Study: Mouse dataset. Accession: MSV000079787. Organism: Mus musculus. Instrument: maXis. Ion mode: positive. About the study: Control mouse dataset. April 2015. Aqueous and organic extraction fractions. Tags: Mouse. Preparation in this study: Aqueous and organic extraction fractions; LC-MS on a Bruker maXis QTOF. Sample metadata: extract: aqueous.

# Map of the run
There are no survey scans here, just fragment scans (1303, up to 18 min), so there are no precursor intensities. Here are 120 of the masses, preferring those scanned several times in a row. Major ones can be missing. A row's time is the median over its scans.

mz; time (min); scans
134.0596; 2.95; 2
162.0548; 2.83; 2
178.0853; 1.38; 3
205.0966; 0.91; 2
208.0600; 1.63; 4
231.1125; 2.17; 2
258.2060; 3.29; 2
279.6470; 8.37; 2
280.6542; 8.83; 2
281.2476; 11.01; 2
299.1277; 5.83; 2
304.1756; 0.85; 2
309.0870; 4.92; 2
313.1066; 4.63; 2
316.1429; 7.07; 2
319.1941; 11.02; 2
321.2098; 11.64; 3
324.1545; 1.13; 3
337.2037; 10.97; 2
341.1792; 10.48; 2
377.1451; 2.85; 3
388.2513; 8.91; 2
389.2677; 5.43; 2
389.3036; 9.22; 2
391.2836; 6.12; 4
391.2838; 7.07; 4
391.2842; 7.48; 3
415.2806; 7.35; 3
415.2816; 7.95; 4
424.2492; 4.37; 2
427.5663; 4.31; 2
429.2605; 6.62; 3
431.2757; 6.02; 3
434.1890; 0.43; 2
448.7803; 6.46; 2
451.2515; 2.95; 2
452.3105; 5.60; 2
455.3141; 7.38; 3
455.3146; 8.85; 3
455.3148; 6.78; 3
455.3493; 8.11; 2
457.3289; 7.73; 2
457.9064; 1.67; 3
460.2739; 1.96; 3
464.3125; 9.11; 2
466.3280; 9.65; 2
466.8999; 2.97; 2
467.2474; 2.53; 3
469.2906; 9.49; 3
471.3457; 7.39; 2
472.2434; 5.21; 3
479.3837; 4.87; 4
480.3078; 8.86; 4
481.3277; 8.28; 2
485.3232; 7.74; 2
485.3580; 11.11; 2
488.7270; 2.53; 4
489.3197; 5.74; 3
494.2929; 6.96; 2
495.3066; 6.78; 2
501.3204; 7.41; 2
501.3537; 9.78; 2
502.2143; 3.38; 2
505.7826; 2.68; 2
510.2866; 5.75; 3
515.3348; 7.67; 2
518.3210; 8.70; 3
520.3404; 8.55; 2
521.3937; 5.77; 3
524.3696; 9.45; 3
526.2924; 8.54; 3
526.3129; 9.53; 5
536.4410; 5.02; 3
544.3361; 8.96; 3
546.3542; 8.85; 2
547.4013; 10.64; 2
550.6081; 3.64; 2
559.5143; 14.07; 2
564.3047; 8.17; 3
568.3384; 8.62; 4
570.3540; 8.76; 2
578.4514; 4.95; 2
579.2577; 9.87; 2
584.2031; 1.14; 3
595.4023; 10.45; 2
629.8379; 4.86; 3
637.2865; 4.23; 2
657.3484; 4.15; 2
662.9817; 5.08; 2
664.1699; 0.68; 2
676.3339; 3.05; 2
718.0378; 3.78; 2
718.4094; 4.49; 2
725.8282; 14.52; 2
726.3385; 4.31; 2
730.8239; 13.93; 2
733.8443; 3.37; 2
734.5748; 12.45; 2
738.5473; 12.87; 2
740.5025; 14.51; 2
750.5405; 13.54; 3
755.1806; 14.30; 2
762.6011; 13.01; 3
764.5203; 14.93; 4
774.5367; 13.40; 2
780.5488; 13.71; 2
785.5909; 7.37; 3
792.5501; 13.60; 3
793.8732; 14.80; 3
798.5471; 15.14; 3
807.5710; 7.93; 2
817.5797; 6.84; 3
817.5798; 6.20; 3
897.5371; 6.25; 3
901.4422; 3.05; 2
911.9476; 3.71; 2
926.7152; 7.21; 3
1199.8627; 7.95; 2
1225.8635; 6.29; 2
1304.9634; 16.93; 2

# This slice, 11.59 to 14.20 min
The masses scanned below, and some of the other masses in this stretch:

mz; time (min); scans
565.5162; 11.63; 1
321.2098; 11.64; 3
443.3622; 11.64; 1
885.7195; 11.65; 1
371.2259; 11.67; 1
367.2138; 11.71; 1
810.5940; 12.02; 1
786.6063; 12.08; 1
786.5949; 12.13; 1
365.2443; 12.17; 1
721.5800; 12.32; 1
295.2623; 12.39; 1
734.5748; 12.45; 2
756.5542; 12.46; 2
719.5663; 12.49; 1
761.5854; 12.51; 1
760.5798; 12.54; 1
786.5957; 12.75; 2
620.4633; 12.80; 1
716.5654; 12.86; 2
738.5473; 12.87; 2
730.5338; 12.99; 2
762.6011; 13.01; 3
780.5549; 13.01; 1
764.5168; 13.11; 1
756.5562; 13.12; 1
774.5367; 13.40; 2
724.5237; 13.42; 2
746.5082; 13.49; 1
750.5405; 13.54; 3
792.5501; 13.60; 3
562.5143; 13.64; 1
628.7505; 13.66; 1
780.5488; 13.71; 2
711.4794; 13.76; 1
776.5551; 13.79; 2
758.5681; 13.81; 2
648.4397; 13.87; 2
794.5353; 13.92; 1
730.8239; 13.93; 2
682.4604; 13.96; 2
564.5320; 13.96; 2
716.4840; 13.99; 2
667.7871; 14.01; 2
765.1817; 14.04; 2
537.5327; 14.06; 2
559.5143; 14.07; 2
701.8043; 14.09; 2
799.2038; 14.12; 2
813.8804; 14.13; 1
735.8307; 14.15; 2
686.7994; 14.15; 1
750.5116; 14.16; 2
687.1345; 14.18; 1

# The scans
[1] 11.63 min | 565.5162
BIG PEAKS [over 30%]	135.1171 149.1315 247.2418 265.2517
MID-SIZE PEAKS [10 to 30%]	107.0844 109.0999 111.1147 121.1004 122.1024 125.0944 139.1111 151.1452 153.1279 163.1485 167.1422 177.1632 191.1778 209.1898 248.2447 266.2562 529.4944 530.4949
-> The ion is C36H69O4+. Estimated probability 1.00. Class: Fatty Acyls.
Assigned peaks: 529.4944 C36H65O2+ (2 H2O lost) | 265.2517 C18H33O+ | 247.2418 C18H31+ | 209.1898 C14H25O+ | 191.1778 C14H23+ | 177.1632 C13H21+ | 167.1422 C11H19O+ | 163.1485 C12H19+ | 149.1315 C11H17+ | 139.1111 C9H15O+ | 135.1171 C10H15+ | 125.0944 C8H13O+ | 121.1004 C9H13+ | 109.0999 C8H13+ | 107.0844 C8H11+

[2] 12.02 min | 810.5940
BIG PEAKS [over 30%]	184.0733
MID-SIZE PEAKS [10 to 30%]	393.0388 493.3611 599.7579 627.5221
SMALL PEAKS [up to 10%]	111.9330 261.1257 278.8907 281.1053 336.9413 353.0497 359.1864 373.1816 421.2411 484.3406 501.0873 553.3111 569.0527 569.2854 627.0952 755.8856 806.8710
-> Probably PC 38:4, C46H84NO8P, as [M+H]+. This scan alone may not settle the call. Estimated probability 0.73.
Assigned peaks: 493.3611 C26H54O6P+ | 484.3406 C23H51NO7P+ | 261.1257 C19H17O+

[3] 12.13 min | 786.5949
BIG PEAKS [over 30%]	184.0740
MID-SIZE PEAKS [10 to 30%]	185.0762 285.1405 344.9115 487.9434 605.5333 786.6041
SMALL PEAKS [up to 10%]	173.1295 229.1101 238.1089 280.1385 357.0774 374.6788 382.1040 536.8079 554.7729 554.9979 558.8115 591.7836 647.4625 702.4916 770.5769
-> Fragments are those of a phosphatidylcholine. Mass fits PC 36:2, C44H84NO8P, as [M+H]+.
Assigned peaks: 786.6041 C44H85NO8P+ (precursor) | 647.4625 C35H68O8P+ (C9H17N lost)

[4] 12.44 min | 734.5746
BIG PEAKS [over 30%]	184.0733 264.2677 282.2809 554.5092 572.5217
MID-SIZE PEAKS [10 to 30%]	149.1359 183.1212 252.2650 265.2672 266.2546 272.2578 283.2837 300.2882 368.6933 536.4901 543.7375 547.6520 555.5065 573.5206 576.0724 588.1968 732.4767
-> Mass differences fit C6H10O5 to 572.5217, C6H12O6 to 554.5092. No confident formula. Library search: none.

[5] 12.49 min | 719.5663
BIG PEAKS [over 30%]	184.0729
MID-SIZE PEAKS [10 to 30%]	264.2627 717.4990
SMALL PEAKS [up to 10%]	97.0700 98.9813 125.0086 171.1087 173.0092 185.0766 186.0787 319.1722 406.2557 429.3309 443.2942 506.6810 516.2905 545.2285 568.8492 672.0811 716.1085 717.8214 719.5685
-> Ion formula probably C39H80N2O7P+. Estimated probability 0.68.
Assigned peaks: 719.5685 C39H80N2O7P+ (precursor) | 184.0729 C5H15NO4P+ | 173.0092 C5H6N2O3P+

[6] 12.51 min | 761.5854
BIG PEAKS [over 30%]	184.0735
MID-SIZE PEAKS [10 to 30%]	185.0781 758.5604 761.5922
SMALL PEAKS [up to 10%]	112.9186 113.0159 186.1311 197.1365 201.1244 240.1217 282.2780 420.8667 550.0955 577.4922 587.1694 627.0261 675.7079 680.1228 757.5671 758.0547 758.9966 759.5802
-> A weak lead: PC 34:1, C42H82NO8P, [M+H]+. What was isolated is the M+1 isotope of that ion. Estimated probability 0.68.

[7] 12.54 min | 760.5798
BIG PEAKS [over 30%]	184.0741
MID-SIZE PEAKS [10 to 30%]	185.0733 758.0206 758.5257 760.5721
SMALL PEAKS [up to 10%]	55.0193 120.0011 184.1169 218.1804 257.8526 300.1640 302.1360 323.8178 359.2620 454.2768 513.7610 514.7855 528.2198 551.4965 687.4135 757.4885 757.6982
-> [M+H]+ of PC 34:1, C42H82NO8P (rule-based lipid annotation).
Assigned peaks: 760.5721 C42H83NO8P+ (precursor) | 551.4965 C35H67O4+

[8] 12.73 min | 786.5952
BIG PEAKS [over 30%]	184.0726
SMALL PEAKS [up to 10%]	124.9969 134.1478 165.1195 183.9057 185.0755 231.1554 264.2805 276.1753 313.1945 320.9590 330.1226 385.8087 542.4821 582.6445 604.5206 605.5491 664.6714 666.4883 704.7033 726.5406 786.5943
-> [M+H]+ of PC 36:2, C44H84NO8P (rule-based lipid annotation).
Assigned peaks: 786.5943 C44H85NO8P+ (precursor) | 184.0726 C5H15NO4P+

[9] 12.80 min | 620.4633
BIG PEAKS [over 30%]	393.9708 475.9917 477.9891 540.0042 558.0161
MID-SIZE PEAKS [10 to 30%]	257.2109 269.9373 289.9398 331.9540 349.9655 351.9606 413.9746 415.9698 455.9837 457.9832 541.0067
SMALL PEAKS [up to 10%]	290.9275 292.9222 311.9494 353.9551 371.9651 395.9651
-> Ion formula probably C33H67NO7P+. This scan alone may not settle the call. Much of the strong signal is not assigned to this ion.

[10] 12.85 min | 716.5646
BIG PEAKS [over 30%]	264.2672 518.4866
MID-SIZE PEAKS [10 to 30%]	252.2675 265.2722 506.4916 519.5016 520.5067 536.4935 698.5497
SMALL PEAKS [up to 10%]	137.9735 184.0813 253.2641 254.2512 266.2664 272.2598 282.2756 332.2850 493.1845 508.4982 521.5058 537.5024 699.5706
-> A weak lead: HexCer 34:1;O3, C40H77NO9, [M+H]+. Estimated probability 0.68.
Assigned peaks: 698.5497 C40H76NO8+ (H2O lost) | 537.5024 C38H65O+ | 536.4935 C38H64O+• | 520.5067 C34H66NO2+ (C6H12O7 lost) | 518.4866 C34H64NO2+ (C6H14O7 lost) | 506.4916 C33H64NO2+ | 282.2756 C18H36NO+ | 264.2672 C18H34N+ | 252.2675 C17H34N+ | 184.0813 C5H14NO6+

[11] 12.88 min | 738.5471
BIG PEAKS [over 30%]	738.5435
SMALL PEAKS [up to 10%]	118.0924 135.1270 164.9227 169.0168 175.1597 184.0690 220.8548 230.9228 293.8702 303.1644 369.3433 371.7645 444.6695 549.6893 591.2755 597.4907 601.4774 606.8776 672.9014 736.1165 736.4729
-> Comes out with scan 10, and together they fit one molecule, C40H77NO9, as [M+H]+ there and [M+Na]+ here. Without that clue: Ion formula probably C42H77NO7P+. This scan alone may not settle the call.

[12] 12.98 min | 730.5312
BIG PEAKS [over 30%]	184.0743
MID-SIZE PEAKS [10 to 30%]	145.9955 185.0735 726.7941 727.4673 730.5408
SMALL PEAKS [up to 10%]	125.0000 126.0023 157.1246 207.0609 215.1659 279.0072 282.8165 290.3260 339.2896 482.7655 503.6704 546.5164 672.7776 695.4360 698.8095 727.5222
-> Ion C40H77NO8P+, likely [M+H]+ of C40H76NO8P; structure open. Estimated probability 0.74. Class: Glycerophospholipids. This scan alone may not settle the call.
Assigned peaks: 730.5408 C40H77NO8P+ (precursor) | 125.0000 C2H6O4P+

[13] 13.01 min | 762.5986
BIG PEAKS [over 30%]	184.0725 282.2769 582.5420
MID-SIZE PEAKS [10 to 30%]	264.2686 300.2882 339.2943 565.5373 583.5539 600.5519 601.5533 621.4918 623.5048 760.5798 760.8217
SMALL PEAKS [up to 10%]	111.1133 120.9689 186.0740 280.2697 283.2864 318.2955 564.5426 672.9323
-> phosphatidylcholine; PC 34:0; C42H84NO8P; [M+H]+.
Assigned peaks: 601.5533 C40H73O3+ | 600.5519 C36H74NO5+ (C6H11O3P lost) | 582.5420 C36H72NO4+ (C6H13O4P lost) | 300.2882 C18H38NO2+ | 282.2769 C18H36NO+ | 264.2686 C18H34N+ | 186.0740 C8H12NO4+ | 184.0725 C5H15NO4P+ | 120.9689 C2H2O4P+

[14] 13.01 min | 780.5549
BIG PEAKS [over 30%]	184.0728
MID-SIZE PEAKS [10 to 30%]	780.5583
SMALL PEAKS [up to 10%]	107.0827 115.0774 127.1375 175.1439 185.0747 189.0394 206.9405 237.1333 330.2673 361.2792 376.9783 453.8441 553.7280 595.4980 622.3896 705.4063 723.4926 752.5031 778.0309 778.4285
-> PC 36:5, C44H78NO8P, [M+H]+; phosphatidylcholine by its class-specific fragments.
Assigned peaks: 780.5583 C44H79NO8P+ (precursor) | 723.4926 C41H72O8P+ (C3H7N lost) | 184.0728 C5H15NO4P+

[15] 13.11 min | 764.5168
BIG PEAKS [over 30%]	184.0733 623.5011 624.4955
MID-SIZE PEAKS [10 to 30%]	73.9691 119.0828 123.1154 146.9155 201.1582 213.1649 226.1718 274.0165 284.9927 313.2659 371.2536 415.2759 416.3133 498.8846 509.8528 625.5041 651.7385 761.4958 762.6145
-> Ion formula probably C43H75NO8P+. Estimated probability 0.90. Class: Glycerophospholipids. This scan alone may not settle the call.
Assigned peaks: 623.5011 C41H67O4+ (C2H8NO4P lost) | 416.3133 C26H42NO3+ | 123.1154 C9H15+

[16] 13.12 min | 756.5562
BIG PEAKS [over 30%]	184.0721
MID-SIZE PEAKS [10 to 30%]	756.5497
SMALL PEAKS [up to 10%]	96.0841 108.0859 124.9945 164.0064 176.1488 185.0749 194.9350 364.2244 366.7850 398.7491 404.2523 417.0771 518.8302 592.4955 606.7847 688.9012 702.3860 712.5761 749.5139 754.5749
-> Lipid: PC 34:3 (C42H78NO8P, [M+H]+). Only the total of carbons and double bonds is known.
Assigned peaks: 756.5497 C42H79NO8P+ (precursor) | 404.2523 C20H39NO5P+ | 184.0721 C5H15NO4P+

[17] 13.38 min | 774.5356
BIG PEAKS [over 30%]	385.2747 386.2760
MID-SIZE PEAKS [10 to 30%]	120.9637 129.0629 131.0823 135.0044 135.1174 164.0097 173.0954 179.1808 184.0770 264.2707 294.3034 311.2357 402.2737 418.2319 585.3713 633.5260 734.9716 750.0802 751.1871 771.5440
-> Ion formula probably C45H77NO7P+. This scan alone may not settle the call.

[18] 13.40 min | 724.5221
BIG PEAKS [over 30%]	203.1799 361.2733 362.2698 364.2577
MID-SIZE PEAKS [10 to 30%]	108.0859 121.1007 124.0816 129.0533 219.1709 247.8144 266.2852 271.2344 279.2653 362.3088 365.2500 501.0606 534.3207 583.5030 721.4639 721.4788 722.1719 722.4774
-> Ion C41H75NO7P+, likely [M+H]+ of C41H74NO7P; structure open. Estimated probability 0.76. Class: Glycerophospholipids.
Assigned peaks: 583.5030 C39H67O3+ (C2H8NO4P lost) | 364.2577 C18H39NO4P+ | 362.2698 C22H36NO3+ | 361.2733 C23H37O3+ | 279.2653 C19H35O+ | 203.1799 C15H23+ | 129.0533 C6H9O3+ | 121.1007 C9H13+

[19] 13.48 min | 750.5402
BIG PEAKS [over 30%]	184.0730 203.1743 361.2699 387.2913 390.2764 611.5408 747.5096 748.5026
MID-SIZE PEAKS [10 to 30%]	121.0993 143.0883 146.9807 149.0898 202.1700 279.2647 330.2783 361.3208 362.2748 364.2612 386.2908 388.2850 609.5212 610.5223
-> The ion is C43H77NO7P+. Estimated probability 0.92. Class: Glycerophospholipids.
Assigned peaks: 611.5408 C41H71O3+ (C2H6NO4P lost) | 609.5212 C41H69O3+ (C2H8NO4P lost) | 388.2850 C24H38NO3+ | 387.2913 C28H37N+• | 361.2699 C23H37O3+ | 330.2783 C22H36NO+ | 279.2647 C19H35O+ | 184.0730 C5H15NO4P+ | 121.0993 C9H13+

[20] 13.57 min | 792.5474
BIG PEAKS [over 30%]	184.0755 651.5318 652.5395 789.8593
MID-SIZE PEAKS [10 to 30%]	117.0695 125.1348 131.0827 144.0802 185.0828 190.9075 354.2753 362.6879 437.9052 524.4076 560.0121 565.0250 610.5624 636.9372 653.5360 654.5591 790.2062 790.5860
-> Ion formula probably C45H79NO8P+. Estimated probability 0.59.
Assigned peaks: 652.5395 C39H75NO4P+ (C6H4O4 lost) | 651.5318 C43H71O4+ (C2H8NO4P lost) | 185.0828 C12H11NO+• | 184.0755 C12H10NO+ | 144.0802 C10H10N+ | 117.0695 C9H9+

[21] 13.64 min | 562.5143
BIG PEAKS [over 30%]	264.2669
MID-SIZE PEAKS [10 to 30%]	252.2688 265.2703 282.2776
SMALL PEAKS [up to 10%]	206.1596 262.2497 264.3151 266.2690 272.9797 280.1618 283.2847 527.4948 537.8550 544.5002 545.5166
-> A weak lead: Cer 36:3;O2, C36H67NO3, [M+H]+. Estimated probability 0.55.
Assigned peaks: 282.2776 C18H36NO+ | 264.2669 C18H34N+ | 252.2688 C17H34N+

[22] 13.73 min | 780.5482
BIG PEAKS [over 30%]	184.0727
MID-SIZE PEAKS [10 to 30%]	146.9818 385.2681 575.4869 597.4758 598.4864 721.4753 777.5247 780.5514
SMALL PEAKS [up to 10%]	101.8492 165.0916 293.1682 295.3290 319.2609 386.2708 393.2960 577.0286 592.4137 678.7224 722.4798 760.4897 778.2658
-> The ion is C42H80NNaO8P+. Another ion of the same compound would help confirm this. Estimated probability 0.91.
Assigned peaks: 780.5514 C42H80NNaO8P+ (precursor) | 721.4753 C39H71NaO8P+ (C3H9N lost) | 598.4864 C33H70NNaO4P+ (C9H10O4 lost) | 146.9818 C2H5NaO4P+

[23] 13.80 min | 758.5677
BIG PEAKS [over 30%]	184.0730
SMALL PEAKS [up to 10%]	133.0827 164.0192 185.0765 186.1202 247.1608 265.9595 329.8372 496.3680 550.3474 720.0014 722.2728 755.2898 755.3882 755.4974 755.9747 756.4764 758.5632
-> phosphatidylcholine; PC 34:2; C42H80NO8P; [M+H]+.
Assigned peaks: 758.5632 C42H81NO8P+ (precursor) | 184.0730 C5H15NO4P+

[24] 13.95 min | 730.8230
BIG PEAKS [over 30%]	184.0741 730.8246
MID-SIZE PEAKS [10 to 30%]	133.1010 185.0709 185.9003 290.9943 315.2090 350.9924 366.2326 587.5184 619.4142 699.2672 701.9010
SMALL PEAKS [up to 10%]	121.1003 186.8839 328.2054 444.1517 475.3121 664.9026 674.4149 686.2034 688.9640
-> By mass alone: 133.1010 C10H13+, 121.1003 C9H13+. No confident formula. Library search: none.

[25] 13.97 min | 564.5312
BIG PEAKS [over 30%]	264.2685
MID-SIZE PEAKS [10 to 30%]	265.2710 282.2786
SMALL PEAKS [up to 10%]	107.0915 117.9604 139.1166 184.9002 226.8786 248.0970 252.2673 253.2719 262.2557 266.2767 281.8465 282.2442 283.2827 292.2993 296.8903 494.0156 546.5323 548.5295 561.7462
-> Fragments are those of a ceramide. Mass fits Cer 18:1;O2/18:1, C36H69NO3, as [M+H]+.
Assigned peaks: 282.2786 C18H36NO+ | 264.2685 C18H34N+ | 252.2673 C17H34N+

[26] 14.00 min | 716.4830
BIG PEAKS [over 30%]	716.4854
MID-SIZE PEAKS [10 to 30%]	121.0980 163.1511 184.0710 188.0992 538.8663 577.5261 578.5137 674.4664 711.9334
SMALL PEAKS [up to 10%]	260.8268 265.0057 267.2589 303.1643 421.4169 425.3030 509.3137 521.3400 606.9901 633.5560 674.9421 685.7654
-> Ion formula probably C38H71NO9P+.

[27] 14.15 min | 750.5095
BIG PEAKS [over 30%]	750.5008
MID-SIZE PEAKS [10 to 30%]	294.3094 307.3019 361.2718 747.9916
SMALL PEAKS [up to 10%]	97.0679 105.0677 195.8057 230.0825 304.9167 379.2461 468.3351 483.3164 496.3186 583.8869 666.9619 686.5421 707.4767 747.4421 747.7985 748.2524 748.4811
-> Ion formula probably C42H73NO8P+. This scan alone may not settle the call.

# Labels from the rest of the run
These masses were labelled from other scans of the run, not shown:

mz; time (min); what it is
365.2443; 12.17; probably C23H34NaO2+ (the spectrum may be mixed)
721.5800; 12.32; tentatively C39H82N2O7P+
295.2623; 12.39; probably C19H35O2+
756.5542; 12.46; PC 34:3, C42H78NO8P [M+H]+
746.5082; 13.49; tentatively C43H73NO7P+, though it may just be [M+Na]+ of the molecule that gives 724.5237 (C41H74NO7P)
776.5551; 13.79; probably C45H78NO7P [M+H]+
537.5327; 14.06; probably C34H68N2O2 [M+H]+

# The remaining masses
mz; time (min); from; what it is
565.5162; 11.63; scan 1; C36H69O4+
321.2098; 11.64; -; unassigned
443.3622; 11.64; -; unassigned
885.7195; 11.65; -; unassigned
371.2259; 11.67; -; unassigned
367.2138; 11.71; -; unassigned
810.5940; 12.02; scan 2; likely PC 38:4, C46H84NO8P [M+H]+
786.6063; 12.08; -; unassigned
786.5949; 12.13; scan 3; PC 36:2, C44H84NO8P [M+H]+
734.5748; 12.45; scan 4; unassigned
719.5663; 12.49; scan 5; tentatively C39H80N2O7P+
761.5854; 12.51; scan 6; perhaps an isotope peak of C42H83NO8P+
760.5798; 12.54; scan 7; PC 34:1, C42H82NO8P [M+H]+
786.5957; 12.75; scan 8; PC 36:2, C44H84NO8P [M+H]+
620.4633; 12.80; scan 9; tentatively C33H67NO7P+ (the spectrum may be mixed)
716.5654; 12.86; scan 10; tentatively HexCer 34:1;O3, C40H77NO9 [M+H]+
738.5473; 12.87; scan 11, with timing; tentatively C42H77NO7P+, though it may just be [M+Na]+ of the molecule that gives 716.5654 (tentatively HexCer 34:1;O3)
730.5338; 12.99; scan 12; probably C40H76NO8P [M+H]+
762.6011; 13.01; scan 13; PC 34:0, C42H84NO8P [M+H]+
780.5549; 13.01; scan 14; PC 36:5, C44H78NO8P [M+H]+
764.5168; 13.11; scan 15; tentatively C43H75NO8P+
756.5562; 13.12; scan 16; PC 34:3, C42H78NO8P [M+H]+
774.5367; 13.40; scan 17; tentatively C45H77NO7P+
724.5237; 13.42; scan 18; probably C41H74NO7P [M+H]+
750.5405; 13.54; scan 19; C43H77NO7P+
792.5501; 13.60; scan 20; tentatively C45H79NO8P+
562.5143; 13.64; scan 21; tentatively Cer 36:3;O2, C36H67NO3 [M+H]+
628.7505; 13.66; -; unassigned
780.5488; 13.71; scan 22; probably C42H80NNaO8P+
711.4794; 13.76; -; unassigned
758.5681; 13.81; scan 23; PC 34:2, C42H80NO8P [M+H]+
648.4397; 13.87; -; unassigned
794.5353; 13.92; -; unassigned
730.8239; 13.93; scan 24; unassigned
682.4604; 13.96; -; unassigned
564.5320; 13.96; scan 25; Cer 18:1;O2/18:1, C36H69NO3 [M+H]+
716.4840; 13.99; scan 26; tentatively C38H71NO9P+
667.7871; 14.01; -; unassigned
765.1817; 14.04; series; likely a PEG-type polymer or detergent, one of a series 44.026 Da apart in neutral mass
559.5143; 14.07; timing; probably [M+Na]+ of the molecule that gives 537.5327 (C34H68N2O2)
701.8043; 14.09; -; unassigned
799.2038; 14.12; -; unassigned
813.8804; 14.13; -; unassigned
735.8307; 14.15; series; likely a PEG-type polymer or detergent, one of a series 44.026 Da apart in neutral mass
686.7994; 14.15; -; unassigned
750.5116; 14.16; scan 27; tentatively C42H73NO8P+, in a PEG-type series, so probably a contaminant
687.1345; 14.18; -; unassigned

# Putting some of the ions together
- At 14.06 min, 2 masses probably come from one molecule, C34H68N2O2: 537.5327 [M+H]+ and 559.5143 [M+Na]+.